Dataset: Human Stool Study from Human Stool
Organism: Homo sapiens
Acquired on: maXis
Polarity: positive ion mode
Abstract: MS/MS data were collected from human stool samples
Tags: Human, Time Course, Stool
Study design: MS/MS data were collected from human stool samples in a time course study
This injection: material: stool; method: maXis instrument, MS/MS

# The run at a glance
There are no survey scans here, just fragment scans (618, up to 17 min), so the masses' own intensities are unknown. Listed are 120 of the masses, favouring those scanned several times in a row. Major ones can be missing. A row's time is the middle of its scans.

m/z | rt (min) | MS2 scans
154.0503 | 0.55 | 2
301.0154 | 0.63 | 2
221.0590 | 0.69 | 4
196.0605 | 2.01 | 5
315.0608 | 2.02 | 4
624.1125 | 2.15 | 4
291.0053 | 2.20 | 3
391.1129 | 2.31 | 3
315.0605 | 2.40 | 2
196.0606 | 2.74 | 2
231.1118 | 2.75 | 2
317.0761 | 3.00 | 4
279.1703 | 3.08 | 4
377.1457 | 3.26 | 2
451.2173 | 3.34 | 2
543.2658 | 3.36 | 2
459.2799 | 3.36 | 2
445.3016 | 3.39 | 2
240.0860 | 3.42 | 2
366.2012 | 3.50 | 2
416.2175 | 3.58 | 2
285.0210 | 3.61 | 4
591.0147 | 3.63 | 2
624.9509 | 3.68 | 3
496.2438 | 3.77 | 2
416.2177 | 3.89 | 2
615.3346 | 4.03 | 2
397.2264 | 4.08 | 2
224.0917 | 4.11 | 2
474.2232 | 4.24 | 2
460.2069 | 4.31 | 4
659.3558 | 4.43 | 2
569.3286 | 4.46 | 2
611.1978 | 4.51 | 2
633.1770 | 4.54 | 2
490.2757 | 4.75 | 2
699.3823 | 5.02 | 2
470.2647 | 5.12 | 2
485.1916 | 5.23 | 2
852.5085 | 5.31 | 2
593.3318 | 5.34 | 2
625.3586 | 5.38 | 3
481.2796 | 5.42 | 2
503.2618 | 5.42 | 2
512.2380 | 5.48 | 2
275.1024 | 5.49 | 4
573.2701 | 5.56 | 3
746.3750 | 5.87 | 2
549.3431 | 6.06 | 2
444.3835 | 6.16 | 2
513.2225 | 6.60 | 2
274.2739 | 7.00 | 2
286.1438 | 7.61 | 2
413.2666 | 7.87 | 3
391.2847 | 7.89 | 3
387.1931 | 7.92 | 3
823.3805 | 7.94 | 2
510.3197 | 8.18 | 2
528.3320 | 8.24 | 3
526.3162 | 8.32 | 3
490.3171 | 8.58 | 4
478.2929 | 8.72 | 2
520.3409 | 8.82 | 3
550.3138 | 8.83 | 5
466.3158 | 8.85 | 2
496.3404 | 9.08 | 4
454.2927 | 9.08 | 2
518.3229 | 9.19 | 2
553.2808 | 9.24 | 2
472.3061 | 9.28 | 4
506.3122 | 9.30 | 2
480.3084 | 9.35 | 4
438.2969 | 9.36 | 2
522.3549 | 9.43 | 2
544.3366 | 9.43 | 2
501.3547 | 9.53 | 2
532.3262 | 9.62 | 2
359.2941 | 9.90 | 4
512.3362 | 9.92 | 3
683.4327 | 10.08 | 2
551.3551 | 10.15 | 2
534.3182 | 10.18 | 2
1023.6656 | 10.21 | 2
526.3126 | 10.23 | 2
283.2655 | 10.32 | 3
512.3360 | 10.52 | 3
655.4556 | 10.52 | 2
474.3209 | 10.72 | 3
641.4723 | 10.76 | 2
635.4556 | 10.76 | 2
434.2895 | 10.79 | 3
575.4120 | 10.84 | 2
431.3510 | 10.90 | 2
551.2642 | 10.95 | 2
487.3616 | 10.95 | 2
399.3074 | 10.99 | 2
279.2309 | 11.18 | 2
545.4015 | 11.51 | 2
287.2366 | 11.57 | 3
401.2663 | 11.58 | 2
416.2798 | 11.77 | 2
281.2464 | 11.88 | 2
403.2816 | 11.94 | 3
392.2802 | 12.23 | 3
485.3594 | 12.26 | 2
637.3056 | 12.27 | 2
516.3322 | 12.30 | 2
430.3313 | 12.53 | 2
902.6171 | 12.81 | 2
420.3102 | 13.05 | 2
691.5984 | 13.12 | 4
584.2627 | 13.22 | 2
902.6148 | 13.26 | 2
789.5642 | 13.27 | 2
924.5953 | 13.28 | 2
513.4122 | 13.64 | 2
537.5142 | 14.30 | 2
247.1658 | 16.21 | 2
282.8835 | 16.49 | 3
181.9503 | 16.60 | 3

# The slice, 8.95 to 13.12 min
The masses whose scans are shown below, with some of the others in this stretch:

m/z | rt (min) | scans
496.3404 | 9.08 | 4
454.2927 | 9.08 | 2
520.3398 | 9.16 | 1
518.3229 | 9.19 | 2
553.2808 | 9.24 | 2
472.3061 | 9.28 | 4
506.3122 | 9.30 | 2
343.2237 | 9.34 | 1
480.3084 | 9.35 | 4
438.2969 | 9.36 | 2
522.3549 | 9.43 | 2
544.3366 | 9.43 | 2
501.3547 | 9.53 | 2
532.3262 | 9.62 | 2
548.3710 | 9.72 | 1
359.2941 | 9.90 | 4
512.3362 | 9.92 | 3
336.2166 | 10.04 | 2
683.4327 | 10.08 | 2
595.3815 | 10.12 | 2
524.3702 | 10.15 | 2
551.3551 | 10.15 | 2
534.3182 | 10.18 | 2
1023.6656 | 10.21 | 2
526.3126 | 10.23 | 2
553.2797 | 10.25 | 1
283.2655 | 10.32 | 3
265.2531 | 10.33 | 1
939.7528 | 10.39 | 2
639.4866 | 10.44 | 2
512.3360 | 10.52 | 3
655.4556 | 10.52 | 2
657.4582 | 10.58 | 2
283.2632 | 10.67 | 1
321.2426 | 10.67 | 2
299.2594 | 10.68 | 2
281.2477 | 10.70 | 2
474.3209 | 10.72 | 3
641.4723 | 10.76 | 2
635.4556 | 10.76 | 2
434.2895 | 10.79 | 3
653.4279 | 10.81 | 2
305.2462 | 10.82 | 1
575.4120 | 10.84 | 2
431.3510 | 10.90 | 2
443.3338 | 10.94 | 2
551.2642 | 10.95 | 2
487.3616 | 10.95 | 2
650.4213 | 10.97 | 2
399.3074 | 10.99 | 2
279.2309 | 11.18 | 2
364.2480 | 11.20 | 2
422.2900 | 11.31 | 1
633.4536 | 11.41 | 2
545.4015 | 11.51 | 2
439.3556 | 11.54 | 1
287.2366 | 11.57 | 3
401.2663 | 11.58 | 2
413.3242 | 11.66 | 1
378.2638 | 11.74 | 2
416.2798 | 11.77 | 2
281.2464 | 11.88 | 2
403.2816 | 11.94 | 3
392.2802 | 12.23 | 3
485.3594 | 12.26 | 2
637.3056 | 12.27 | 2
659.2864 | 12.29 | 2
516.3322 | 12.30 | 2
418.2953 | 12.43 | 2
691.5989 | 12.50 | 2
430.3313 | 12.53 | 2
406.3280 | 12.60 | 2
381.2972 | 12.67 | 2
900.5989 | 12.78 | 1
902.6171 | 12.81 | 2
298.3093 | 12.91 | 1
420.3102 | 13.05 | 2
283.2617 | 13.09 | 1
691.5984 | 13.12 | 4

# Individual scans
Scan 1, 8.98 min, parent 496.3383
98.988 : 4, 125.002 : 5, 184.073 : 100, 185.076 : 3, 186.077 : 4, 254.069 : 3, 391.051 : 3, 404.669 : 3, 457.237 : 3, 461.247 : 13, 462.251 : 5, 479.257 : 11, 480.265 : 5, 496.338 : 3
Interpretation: Composition C24H51NO7P+; not identified further. Estimated probability 0.96. Class: Glycerophospholipids.
Annotated peaks:
- 496.338 = C24H51NO7P+ precursor
- 184.073 = C5H15NO4P+

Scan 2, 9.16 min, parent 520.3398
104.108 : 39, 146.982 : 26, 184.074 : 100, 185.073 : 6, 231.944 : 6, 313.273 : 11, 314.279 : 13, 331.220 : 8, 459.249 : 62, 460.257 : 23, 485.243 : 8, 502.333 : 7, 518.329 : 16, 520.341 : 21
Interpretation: Tentatively the lipid LPC 18:2 (C26H50NO7P, [M+H]+). Estimated probability 0.58.
Annotated peaks:
- 520.341 = C26H51NO7P+ precursor
- 502.333 = C26H49NO6P+ loss of H2O
- 313.273 = C19H37O3+
- 184.074 = C5H15NO4P+
- 104.108 = C5H14NO+

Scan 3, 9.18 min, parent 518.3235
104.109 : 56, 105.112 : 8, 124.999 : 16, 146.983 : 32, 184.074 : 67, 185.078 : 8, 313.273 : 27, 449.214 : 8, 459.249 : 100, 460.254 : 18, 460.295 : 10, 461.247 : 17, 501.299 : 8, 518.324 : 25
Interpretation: Tentatively the lipid LPC 16:0 (C24H50NO7P, [M+Na]+). Estimated probability 0.62.
Annotated peaks:
- 518.324 = C24H50NNaO7P+ precursor
- 501.299 = C24H47NaO7P+ loss of NH3
- 459.249 = C21H41NaO7P+ loss of C3H9N
- 313.273 = C19H37O3+
- 146.983 = C2H5NaO4P+
- 104.109 = C5H14NO+

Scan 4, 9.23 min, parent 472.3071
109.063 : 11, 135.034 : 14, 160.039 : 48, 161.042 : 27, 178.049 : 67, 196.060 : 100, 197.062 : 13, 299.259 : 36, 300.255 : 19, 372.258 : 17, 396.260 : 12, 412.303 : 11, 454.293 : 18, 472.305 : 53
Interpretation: Ion formula probably C28H42NO5+. Estimated probability 0.54.
Annotated peaks:
- 472.305 = C28H42NO5+ precursor
- 454.293 = C28H40NO4+ loss of H2O
- 372.258 = C23H34NO3+
- 300.255 = C17H34NO3+
- 299.259 = C18H35O3+
- 196.060 = C9H10NO4+
- 178.049 = C9H8NO3+
- 160.039 = C9H6NO2+
Ranked candidates for C28H41NO5 [M+H]+:
- CCCCCCCCCCC(C)OC(=O)C1=C(C)NC(C)=C(C(=O)O)C1c1ccccc1OC: 0.14
- 4,6'-anhydrooxysporidinone, CCC(C)CC(C)C=C(C)C1OC(c2c3c(cn(C)c2=O)C2(O)CCC(=O)CC2O3)CCC1C: 0.04
- something else: 0.82

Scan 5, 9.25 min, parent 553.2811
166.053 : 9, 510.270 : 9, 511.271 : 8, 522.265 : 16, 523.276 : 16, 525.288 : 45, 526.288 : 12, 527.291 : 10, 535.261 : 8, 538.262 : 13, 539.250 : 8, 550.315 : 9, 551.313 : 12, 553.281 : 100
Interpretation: Precursor loses CO to 525.288, CH2O to 523.276, C2H2O to 511.271. No confident formula. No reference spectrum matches.

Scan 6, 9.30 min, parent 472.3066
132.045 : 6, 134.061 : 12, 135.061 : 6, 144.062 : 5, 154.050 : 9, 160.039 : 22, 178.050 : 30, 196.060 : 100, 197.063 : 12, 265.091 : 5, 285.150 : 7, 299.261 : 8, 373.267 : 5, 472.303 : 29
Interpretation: Ion formula probably C28H42NO5+. Estimated probability 0.55.
Annotated peaks:
- 472.303 = C28H42NO5+ precursor
- 299.261 = C18H35O3+
- 285.150 = C18H21O3+
- 196.060 = C9H10NO4+
- 178.050 = C9H8NO3+
- 160.039 = C9H6NO2+
- 154.050 = C7H8NO3+
- 134.061 = C8H8NO+
- 132.045 = C8H6NO+

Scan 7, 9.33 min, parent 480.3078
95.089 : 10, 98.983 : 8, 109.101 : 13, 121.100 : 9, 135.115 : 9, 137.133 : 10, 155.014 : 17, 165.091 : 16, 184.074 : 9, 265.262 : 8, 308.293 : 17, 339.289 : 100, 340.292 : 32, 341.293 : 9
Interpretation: Composition C23H47NO7P+; not identified further. Estimated probability 0.99.
Annotated peaks:
- 339.289 = C21H39O3+
- 308.293 = C20H38NO+
- 184.074 = C5H15NO4P+
- 165.091 = C10H13O2+
- 137.133 = C10H17+
- 121.100 = C9H13+
- 109.101 = C8H13+
- 98.983 = H4O4P+

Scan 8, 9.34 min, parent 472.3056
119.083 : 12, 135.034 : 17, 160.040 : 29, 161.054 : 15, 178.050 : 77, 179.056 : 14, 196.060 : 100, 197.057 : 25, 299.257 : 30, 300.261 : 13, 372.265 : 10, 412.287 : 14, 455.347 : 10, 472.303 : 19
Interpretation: Ion formula probably C28H42NO5+. Estimated probability 0.57.
Annotated peaks:
- 472.303 = C28H42NO5+ precursor
- 412.287 = C26H38NO3+ loss of C2H4O2
- 299.257 = C18H35O3+
- 196.060 = C9H10NO4+
- 178.050 = C9H8NO3+
- 160.040 = C9H6NO2+
Ranked candidates for C28H41NO5 [M+H]+:
- CCCCCCCCCCC(C)OC(=O)C1=C(C)NC(C)=C(C(=O)O)C1c1ccccc1OC: 0.07
- 4,6'-anhydrooxysporidinone, CCC(C)CC(C)C=C(C)C1OC(c2c3c(cn(C)c2=O)C2(O)CCC(=O)CC2O3)CCC1C: 0.03
- something else: 0.90

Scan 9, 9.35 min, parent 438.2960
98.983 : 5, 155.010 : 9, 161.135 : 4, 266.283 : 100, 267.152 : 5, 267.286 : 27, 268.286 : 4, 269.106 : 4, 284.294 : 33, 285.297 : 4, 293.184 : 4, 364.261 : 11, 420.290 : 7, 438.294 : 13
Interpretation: C21H45NO6P+; most likely C21H44NO6P as [M+H]+. No structure assigned. Estimated probability 0.93. Class: Glycerophospholipids.
Annotated peaks:
- 420.290 = C21H43NO5P+ loss of H2O
- 364.261 = C18H39NO4P+ loss of C3H6O2
- 284.294 = C18H38NO+
- 266.283 = C18H36N+
- 161.135 = C12H17+
- 155.010 = C3H8O5P+
- 98.983 = H4O4P+

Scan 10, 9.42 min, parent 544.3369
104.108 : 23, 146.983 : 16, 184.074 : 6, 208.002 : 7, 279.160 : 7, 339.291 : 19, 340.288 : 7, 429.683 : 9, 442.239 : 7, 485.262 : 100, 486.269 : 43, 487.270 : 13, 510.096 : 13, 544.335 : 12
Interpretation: Ion formula probably C26H52NNaO7P+. Estimated probability 0.58.
Annotated peaks:
- 544.335 = C26H52NNaO7P+ precursor
- 485.262 = C23H43NaO7P+ loss of C3H9N
- 442.239 = C20H38NNaO6P+
- 340.288 = C20H38NO3+
- 146.983 = C2H5NaO4P+
- 104.108 = C5H14NO+

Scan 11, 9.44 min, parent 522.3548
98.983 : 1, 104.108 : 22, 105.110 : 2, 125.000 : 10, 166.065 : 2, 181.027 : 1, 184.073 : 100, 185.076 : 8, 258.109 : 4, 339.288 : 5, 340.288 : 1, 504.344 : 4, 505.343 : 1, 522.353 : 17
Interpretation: LPC 18:1, C26H52NO7P, [M+H]+; lysophosphatidylcholine by its class-specific fragments.
Annotated peaks:
- 522.353 = C26H53NO7P+ precursor
- 339.288 = C21H39O3+
- 184.073 = C5H15NO4P+
- 125.000 = C2H6O4P+
- 104.108 = C5H14NO+

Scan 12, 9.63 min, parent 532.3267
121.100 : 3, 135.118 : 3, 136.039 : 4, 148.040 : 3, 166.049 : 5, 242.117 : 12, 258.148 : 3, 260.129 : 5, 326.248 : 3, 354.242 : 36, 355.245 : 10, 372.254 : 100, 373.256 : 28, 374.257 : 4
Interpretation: Formula candidates: C30H46NO7+, score 0.32. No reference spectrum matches.

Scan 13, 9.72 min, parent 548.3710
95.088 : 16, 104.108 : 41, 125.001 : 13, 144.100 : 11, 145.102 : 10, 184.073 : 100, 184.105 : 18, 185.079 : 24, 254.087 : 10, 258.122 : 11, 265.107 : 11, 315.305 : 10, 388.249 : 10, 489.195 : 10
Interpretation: lysophosphatidylcholine; LPC 20:2; C28H54NO7P; [M+H]+.
Annotated peaks:
- 388.249 = C16H39NO7P+
- 315.305 = C23H39+
- 184.073 = C5H15NO4P+
- 145.102 = C11H13+
- 125.001 = C2H6O4P+
- 104.108 = C5H14NO+
- 95.088 = C7H11+

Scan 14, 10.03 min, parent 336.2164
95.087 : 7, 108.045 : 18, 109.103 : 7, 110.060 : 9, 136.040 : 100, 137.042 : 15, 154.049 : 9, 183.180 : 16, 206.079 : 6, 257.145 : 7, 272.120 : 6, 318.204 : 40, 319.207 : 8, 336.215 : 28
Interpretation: Tentatively 5-(dodecanoylamino)-2-hydroxybenzoic acid, CCCCCCCCCCCC(=O)Nc1ccc(O)c(C(=O)O)c1 or a related isomer (C19H29NO4, [M+H]+). Estimated probability 0.60. Class: Benzene and substituted derivatives.
Annotated peaks:
- 336.215 = C19H30NO4+ precursor
- 154.049 = C7H8NO3+
- 136.040 = C7H6NO2+
- 110.060 = C6H8NO+
- 109.103 = C8H13+
- 108.045 = C6H6NO+
- 95.087 = C7H11+

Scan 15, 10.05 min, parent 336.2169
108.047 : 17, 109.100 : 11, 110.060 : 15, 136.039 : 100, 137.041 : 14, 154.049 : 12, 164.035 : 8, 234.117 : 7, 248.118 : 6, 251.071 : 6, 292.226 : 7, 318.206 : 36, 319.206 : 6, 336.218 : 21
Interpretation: Tentatively 5-(dodecanoylamino)-2-hydroxybenzoic acid, CCCCCCCCCCCC(=O)Nc1ccc(O)c(C(=O)O)c1 or a related isomer (C19H29NO4, [M+H]+). Estimated probability 0.59.
Annotated peaks:
- 336.218 = C19H30NO4+ precursor
- 318.206 = C19H28NO3+ loss of H2O
- 292.226 = C18H30NO2+ loss of CO2
- 164.035 = C8H6NO3+
- 154.049 = C7H8NO3+
- 136.039 = C7H6NO2+
- 110.060 = C6H8NO+
- 109.100 = C8H13+
- 108.047 = C6H6NO+

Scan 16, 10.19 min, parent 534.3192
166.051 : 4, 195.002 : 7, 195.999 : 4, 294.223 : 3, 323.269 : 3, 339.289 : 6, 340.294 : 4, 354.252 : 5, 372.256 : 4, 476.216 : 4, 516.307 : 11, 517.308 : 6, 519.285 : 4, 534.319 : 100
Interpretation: Composition C31H45NNaO5+; not identified further. Another ion of the same compound would help confirm this.

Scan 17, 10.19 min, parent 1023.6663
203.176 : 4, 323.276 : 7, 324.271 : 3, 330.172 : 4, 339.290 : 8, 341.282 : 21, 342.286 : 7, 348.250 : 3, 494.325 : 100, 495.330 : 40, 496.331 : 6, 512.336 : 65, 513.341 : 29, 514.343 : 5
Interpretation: Ion formula probably C62H91N2O10+. Estimated probability 0.90.
Annotated peaks:
- 494.325 = C31H44NO4+
- 339.290 = C21H39O3+
- 330.172 = C19H24NO4+
- 323.276 = C24H35+

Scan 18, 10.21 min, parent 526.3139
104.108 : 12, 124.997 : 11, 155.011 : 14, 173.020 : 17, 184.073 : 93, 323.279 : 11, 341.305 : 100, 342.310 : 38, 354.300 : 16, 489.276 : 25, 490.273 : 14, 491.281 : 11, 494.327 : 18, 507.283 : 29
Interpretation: Tentatively the lipid LPS 18:0 (C24H48NO9P, [M+H]+). Estimated probability 0.53.
Annotated peaks:
- 491.281 = C24H44O8P+ loss of H2O + NH3
- 354.300 = C21H40NO3+
- 341.305 = C21H41O3+
- 184.073 = C5H15NO4P+
- 173.020 = C3H10O6P+
- 155.011 = C3H8O5P+
- 104.108 = C5H14NO+

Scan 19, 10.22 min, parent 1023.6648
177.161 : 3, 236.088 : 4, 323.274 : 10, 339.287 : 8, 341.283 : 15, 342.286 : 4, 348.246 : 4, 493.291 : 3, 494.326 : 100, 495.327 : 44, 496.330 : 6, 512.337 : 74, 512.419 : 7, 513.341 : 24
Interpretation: Ion formula probably C62H91N2O10+. Estimated probability 0.90. Class: Steroids and steroid derivatives.
Annotated peaks:
- 494.326 = C31H44NO4+
- 339.287 = C21H39O3+

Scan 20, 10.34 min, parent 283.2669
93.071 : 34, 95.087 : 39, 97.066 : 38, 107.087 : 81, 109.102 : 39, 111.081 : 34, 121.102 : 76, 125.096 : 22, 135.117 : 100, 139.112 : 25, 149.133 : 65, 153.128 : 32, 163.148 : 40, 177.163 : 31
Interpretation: By mass alone: 95.087 C7H11+. No confident formula. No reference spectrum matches.

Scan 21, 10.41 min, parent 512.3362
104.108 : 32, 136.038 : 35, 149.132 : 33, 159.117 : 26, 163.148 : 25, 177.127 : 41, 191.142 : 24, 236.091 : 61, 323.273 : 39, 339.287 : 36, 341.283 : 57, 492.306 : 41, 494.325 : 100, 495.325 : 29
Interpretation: C31H46NO5+; most likely C31H45NO5 as [M+H]+. No structure assigned. This scan alone may not settle the call. Estimated probability 0.85.
Annotated peaks:
- 494.325 = C31H44NO4+ loss of H2O
- 341.283 = C24H37O+
- 323.273 = C24H35+
- 236.091 = C12H14NO4+
- 191.142 = C13H19O+
- 177.127 = C12H17O+
- 163.148 = C12H19+
- 159.117 = C12H15+
- 149.132 = C11H17+
- 136.038 = C7H6NO2+
- 104.108 = C5H14NO+
Ranked candidates for C31H45NO5 [M+H]+:
- CC(CCC(=O)Nc1ccc(O)c(C(=O)O)c1)C1CCC2C3CCC4CC(O)CCC4(C)C3CCC12C (in silico): 0.16
- CC(CCC(=O)Nc1ccc(O)c(C(=O)O)c1)C1CCC2C3C(O)CC4CCCCC4(C)C3CCC12C: 0.04
- something else: 0.80

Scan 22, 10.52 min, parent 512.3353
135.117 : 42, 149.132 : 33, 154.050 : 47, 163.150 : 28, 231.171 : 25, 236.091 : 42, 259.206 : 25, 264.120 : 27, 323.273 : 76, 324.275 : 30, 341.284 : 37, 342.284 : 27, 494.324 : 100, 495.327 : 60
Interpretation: Ion formula probably C24H51NO8P+. Another ion of the same compound would help confirm this. Estimated probability 0.73.
Annotated peaks:
- 494.324 = C24H49NO7P+ loss of H2O
- 342.284 = C23H36NO+
- 323.273 = C17H40O3P+
- 259.206 = C18H27O+
- 236.091 = C12H14NO4+
- 163.150 = C12H19+
- 154.050 = C7H8NO3+
- 149.132 = C11H17+
- 135.117 = C10H15+

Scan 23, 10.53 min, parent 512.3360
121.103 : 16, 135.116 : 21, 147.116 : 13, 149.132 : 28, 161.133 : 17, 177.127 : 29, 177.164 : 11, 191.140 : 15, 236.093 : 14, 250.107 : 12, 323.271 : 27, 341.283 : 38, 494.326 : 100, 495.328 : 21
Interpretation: Precursor loses H2O to 494.326. By mass alone: 121.103 C9H13+. Formula candidates: C26H46N3O7+, score 0.13. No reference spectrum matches.

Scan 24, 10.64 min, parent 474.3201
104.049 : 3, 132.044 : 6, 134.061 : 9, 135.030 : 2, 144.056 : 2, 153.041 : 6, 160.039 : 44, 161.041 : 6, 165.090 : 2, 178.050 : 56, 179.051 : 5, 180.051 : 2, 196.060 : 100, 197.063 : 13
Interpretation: Formula candidates: C28H44NO5+, score 0.59. If C28H44NO5+: fragments: 196.060 C9H10NO4+, 178.050 C9H8NO3+, 160.039 C9H6NO2+, 134.061 C8H8NO+, 132.044 C8H6NO+. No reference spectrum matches.

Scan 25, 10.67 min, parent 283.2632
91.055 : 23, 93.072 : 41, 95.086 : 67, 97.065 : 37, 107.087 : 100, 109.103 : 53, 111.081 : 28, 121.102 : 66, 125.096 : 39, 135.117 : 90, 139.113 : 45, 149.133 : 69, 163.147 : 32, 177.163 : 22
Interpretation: Level 3: C18H34O2 | [M+H]+ | FA 18:1 or isomer.
Annotated peaks:
- 149.133 = C11H17+
- 139.113 = C9H15O+
- 135.117 = C10H15+
- 125.096 = C8H13O+
- 121.102 = C9H13+
- 111.081 = C7H11O+
- 109.103 = C8H13+
- 107.087 = C8H11+
- 97.065 = C6H9O+
- 95.086 = C7H11+
- 91.055 = C7H7+

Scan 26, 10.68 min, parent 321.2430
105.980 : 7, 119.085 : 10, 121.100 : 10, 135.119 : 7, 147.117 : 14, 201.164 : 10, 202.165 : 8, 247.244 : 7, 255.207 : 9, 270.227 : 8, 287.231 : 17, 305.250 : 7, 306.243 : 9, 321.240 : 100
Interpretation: Ion formula probably C20H33O3+.

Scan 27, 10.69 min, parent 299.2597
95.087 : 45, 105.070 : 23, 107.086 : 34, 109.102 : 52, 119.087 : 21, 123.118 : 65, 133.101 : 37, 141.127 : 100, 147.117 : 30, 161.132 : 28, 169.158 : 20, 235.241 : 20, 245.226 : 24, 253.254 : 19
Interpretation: Ion formula probably C18H35O3+. This scan alone may not settle the call. Estimated probability 0.88.
Annotated peaks:
- 253.254 = C17H33O+ loss of CH2O2
- 245.226 = C18H29+ loss of 3 H2O
- 235.241 = C17H31+ loss of CH2O2 + H2O
- 169.158 = C11H21O+
- 161.132 = C12H17+
- 147.117 = C11H15+
- 141.127 = C9H17O+
- 133.101 = C10H13+
- 123.118 = C9H15+
- 119.087 = C9H11+
- 109.102 = C8H13+
- 107.086 = C8H11+
- 105.070 = C8H9+
- 95.087 = C7H11+

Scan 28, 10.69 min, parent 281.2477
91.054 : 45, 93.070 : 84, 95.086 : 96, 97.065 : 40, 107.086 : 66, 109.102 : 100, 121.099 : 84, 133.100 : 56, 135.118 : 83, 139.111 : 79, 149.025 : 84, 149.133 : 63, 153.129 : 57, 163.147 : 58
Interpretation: Ion formula probably C18H33O2+. Estimated probability 0.76.
Annotated peaks:
- 163.147 = C12H19+
- 153.129 = C10H17O+
- 149.133 = C11H17+
- 139.111 = C9H15O+
- 135.118 = C10H15+
- 133.100 = C10H13+
- 109.102 = C8H13+
- 107.086 = C8H11+
- 97.065 = C6H9O+
- 95.086 = C7H11+
- 93.070 = C7H9+
- 91.054 = C7H7+

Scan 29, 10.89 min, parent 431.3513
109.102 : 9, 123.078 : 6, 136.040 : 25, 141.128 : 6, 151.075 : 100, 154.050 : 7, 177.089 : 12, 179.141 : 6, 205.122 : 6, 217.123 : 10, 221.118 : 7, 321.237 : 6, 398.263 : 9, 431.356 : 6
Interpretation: Ion formula probably C28H47O3+. Estimated probability 0.53.
Annotated peaks:
- 431.356 = C28H47O3+ precursor
- 221.118 = C13H17O3+
- 217.123 = C14H17O2+
- 205.122 = C13H17O2+
- 151.075 = C9H11O2+
- 141.128 = C9H17O+
- 109.102 = C8H13+

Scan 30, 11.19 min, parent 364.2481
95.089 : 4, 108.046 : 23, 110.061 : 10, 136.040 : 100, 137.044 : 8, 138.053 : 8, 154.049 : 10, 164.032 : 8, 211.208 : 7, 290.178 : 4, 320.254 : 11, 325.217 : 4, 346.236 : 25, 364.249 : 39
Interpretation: Likely 2-hydroxy-5-(tetradecanoylamino)benzoic acid, CCCCCCCCCCCCCC(=O)Nc1ccc(O)c(C(=O)O)c1 or a close isomer (C21H33NO4, [M+H]+). Estimated probability 0.74. Class: Benzene and substituted derivatives.
Annotated peaks:
- 364.249 = C21H34NO4+ precursor
- 346.236 = C21H32NO3+ loss of H2O
- 211.208 = C14H27O+
- 136.040 = C7H6NO2+
- 110.061 = C6H8NO+
- 108.046 = C6H6NO+

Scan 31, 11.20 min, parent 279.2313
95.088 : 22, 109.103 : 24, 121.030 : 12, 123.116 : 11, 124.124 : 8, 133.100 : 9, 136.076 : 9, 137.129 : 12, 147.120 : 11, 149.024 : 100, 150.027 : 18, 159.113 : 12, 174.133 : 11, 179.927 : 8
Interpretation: Composition C18H31O2+; not identified further. This scan alone may not settle the call. Some main peaks are unassigned, so the spectrum may be mixed.

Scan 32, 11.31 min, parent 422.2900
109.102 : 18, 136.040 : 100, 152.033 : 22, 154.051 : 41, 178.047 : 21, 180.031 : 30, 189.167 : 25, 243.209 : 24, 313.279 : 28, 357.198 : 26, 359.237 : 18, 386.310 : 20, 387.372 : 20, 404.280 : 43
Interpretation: Ion formula probably C24H40NO5+.

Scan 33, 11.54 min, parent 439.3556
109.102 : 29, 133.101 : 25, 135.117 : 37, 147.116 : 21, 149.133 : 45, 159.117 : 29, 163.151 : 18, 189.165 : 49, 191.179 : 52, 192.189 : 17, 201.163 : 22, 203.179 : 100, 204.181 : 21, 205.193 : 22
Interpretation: Composition C30H47O2+; not identified further. Estimated probability 1.00.
Annotated peaks:
- 203.179 = C15H23+
- 201.163 = C15H21+
- 191.179 = C14H23+
- 189.165 = C14H21+
- 159.117 = C12H15+
- 149.133 = C11H17+
- 147.116 = C11H15+
- 135.117 = C10H15+
- 133.101 = C10H13+
- 109.102 = C8H13+

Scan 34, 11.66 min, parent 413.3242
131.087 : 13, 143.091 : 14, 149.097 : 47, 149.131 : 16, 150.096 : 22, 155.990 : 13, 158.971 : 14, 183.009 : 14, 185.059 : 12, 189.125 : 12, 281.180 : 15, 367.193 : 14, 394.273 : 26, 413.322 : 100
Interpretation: No confident formula. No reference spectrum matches.

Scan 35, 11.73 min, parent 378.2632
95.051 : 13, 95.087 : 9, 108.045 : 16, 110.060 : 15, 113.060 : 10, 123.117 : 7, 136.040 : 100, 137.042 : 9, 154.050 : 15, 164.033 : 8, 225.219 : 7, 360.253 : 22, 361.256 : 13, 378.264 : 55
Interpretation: C22H36NO4+; most likely C22H35NO4 as [M+H]+. No structure assigned. Estimated probability 0.78.
Annotated peaks:
- 378.264 = C22H36NO4+ precursor
- 360.253 = C22H34NO3+ loss of H2O
- 154.050 = C7H8NO3+
- 136.040 = C7H6NO2+
- 123.117 = C9H15+
- 113.060 = C6H9O2+
- 110.060 = C6H8NO+
- 108.045 = C6H6NO+
- 95.087 = C7H11+
- 95.051 = C6H7O+

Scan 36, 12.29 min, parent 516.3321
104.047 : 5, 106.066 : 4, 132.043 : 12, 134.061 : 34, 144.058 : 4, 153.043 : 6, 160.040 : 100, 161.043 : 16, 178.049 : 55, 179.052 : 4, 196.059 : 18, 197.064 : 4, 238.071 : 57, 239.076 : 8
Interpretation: Formula candidates: C27H50NO6S+, score 0.13. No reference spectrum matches.

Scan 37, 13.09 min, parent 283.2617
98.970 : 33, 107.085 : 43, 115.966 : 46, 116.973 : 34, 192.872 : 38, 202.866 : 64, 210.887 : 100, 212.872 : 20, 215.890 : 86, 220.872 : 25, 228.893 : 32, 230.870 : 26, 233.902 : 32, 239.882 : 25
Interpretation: No confident formula. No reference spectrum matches.

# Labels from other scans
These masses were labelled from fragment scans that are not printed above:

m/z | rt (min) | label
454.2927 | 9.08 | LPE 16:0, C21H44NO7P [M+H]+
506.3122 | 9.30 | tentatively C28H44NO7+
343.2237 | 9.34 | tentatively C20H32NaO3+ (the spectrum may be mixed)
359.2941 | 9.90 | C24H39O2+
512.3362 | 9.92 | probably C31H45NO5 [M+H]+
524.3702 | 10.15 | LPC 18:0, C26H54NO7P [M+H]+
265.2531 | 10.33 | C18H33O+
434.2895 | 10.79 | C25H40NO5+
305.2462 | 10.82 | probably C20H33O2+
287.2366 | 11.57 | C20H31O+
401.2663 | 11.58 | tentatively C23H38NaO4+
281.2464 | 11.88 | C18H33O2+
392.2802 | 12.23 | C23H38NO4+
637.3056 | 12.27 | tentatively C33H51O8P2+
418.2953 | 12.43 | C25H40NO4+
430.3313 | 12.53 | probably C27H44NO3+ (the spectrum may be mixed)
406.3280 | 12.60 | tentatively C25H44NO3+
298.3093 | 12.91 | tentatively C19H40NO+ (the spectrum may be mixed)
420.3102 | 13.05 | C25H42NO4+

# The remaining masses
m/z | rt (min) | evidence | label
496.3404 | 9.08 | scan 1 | C24H51NO7P+
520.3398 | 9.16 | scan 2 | tentatively LPC 18:2, C26H50NO7P [M+H]+
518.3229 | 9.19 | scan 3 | tentatively LPC 16:0, C24H50NO7P [M+Na]+
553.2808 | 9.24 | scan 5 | unknown
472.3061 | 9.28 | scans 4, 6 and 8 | tentatively C28H42NO5+
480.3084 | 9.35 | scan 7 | C23H47NO7P+
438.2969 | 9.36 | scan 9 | probably C21H44NO6P [M+H]+
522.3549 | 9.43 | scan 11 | LPC 18:1, C26H52NO7P [M+H]+
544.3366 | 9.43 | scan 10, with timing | probably [M+Na]+ of the molecule that gives 522.3549 (LPC 18:1)
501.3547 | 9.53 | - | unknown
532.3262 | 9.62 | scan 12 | unknown
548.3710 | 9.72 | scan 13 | LPC 20:2, C28H54NO7P [M+H]+
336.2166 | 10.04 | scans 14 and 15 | tentatively 5-(dodecanoylamino)-2-hydroxybenzoic acid or an isomer, C19H29NO4 [M+H]+
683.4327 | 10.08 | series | probably a PEG-type polymer or detergent, one of a series 44.026 Da apart in neutral mass
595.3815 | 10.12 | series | probably a PEG-type polymer or detergent, one of a series 44.026 Da apart in neutral mass
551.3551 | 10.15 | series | probably a PEG-type polymer or detergent, one of a series 44.026 Da apart in neutral mass
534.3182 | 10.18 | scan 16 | probably C31H45NNaO5+
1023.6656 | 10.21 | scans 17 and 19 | tentatively C62H91N2O10+
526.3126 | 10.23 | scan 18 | tentatively LPS 18:0, C24H48NO9P [M+H]+
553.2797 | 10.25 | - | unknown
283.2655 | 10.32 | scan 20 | unknown
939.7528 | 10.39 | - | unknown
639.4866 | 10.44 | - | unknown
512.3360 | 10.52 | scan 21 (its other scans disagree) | probably C31H45NO5 [M+H]+
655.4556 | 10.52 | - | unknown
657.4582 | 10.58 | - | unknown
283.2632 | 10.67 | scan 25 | tentatively FA 18:1 or an isomer, C18H34O2 [M+H]+
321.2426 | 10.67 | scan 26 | tentatively C20H33O3+
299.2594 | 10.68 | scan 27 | tentatively C18H35O3+
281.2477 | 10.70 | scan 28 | tentatively C18H33O2+
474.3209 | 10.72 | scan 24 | unknown
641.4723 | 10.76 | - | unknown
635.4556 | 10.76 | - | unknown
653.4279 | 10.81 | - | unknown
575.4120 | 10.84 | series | probably a PEG-type polymer or detergent, one of a series 44.026 Da apart in neutral mass
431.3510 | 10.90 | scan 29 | tentatively C28H47O3+
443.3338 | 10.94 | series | probably a PEG-type polymer or detergent, one of a series 44.026 Da apart in neutral mass
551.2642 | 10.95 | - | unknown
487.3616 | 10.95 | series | probably a PEG-type polymer or detergent, one of a series 44.026 Da apart in neutral mass
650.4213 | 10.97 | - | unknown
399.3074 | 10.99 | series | probably a PEG-type polymer or detergent, one of a series 44.026 Da apart in neutral mass
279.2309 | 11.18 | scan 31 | probably C18H31O2+ (the spectrum may be mixed)
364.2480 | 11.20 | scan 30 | likely 2-hydroxy-5-(tetradecanoylamino)benzoic acid or an isomer, C21H33NO4 [M+H]+
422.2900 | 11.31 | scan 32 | tentatively C24H40NO5+
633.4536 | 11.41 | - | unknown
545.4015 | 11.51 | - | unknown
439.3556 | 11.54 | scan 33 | C30H47O2+
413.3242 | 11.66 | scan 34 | unknown
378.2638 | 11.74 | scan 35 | probably C22H35NO4 [M+H]+
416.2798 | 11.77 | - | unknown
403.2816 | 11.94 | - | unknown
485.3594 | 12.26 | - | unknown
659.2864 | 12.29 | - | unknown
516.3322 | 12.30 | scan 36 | unknown
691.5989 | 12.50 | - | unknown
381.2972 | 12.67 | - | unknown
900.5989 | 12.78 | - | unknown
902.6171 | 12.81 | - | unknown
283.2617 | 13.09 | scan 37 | unknown
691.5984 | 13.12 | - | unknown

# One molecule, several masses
- At 9.43 min, 2 masses probably come from one molecule, LPC 18:1 (C26H52NO7P): 522.3549 [M+H]+ and 544.3366 [M+Na]+.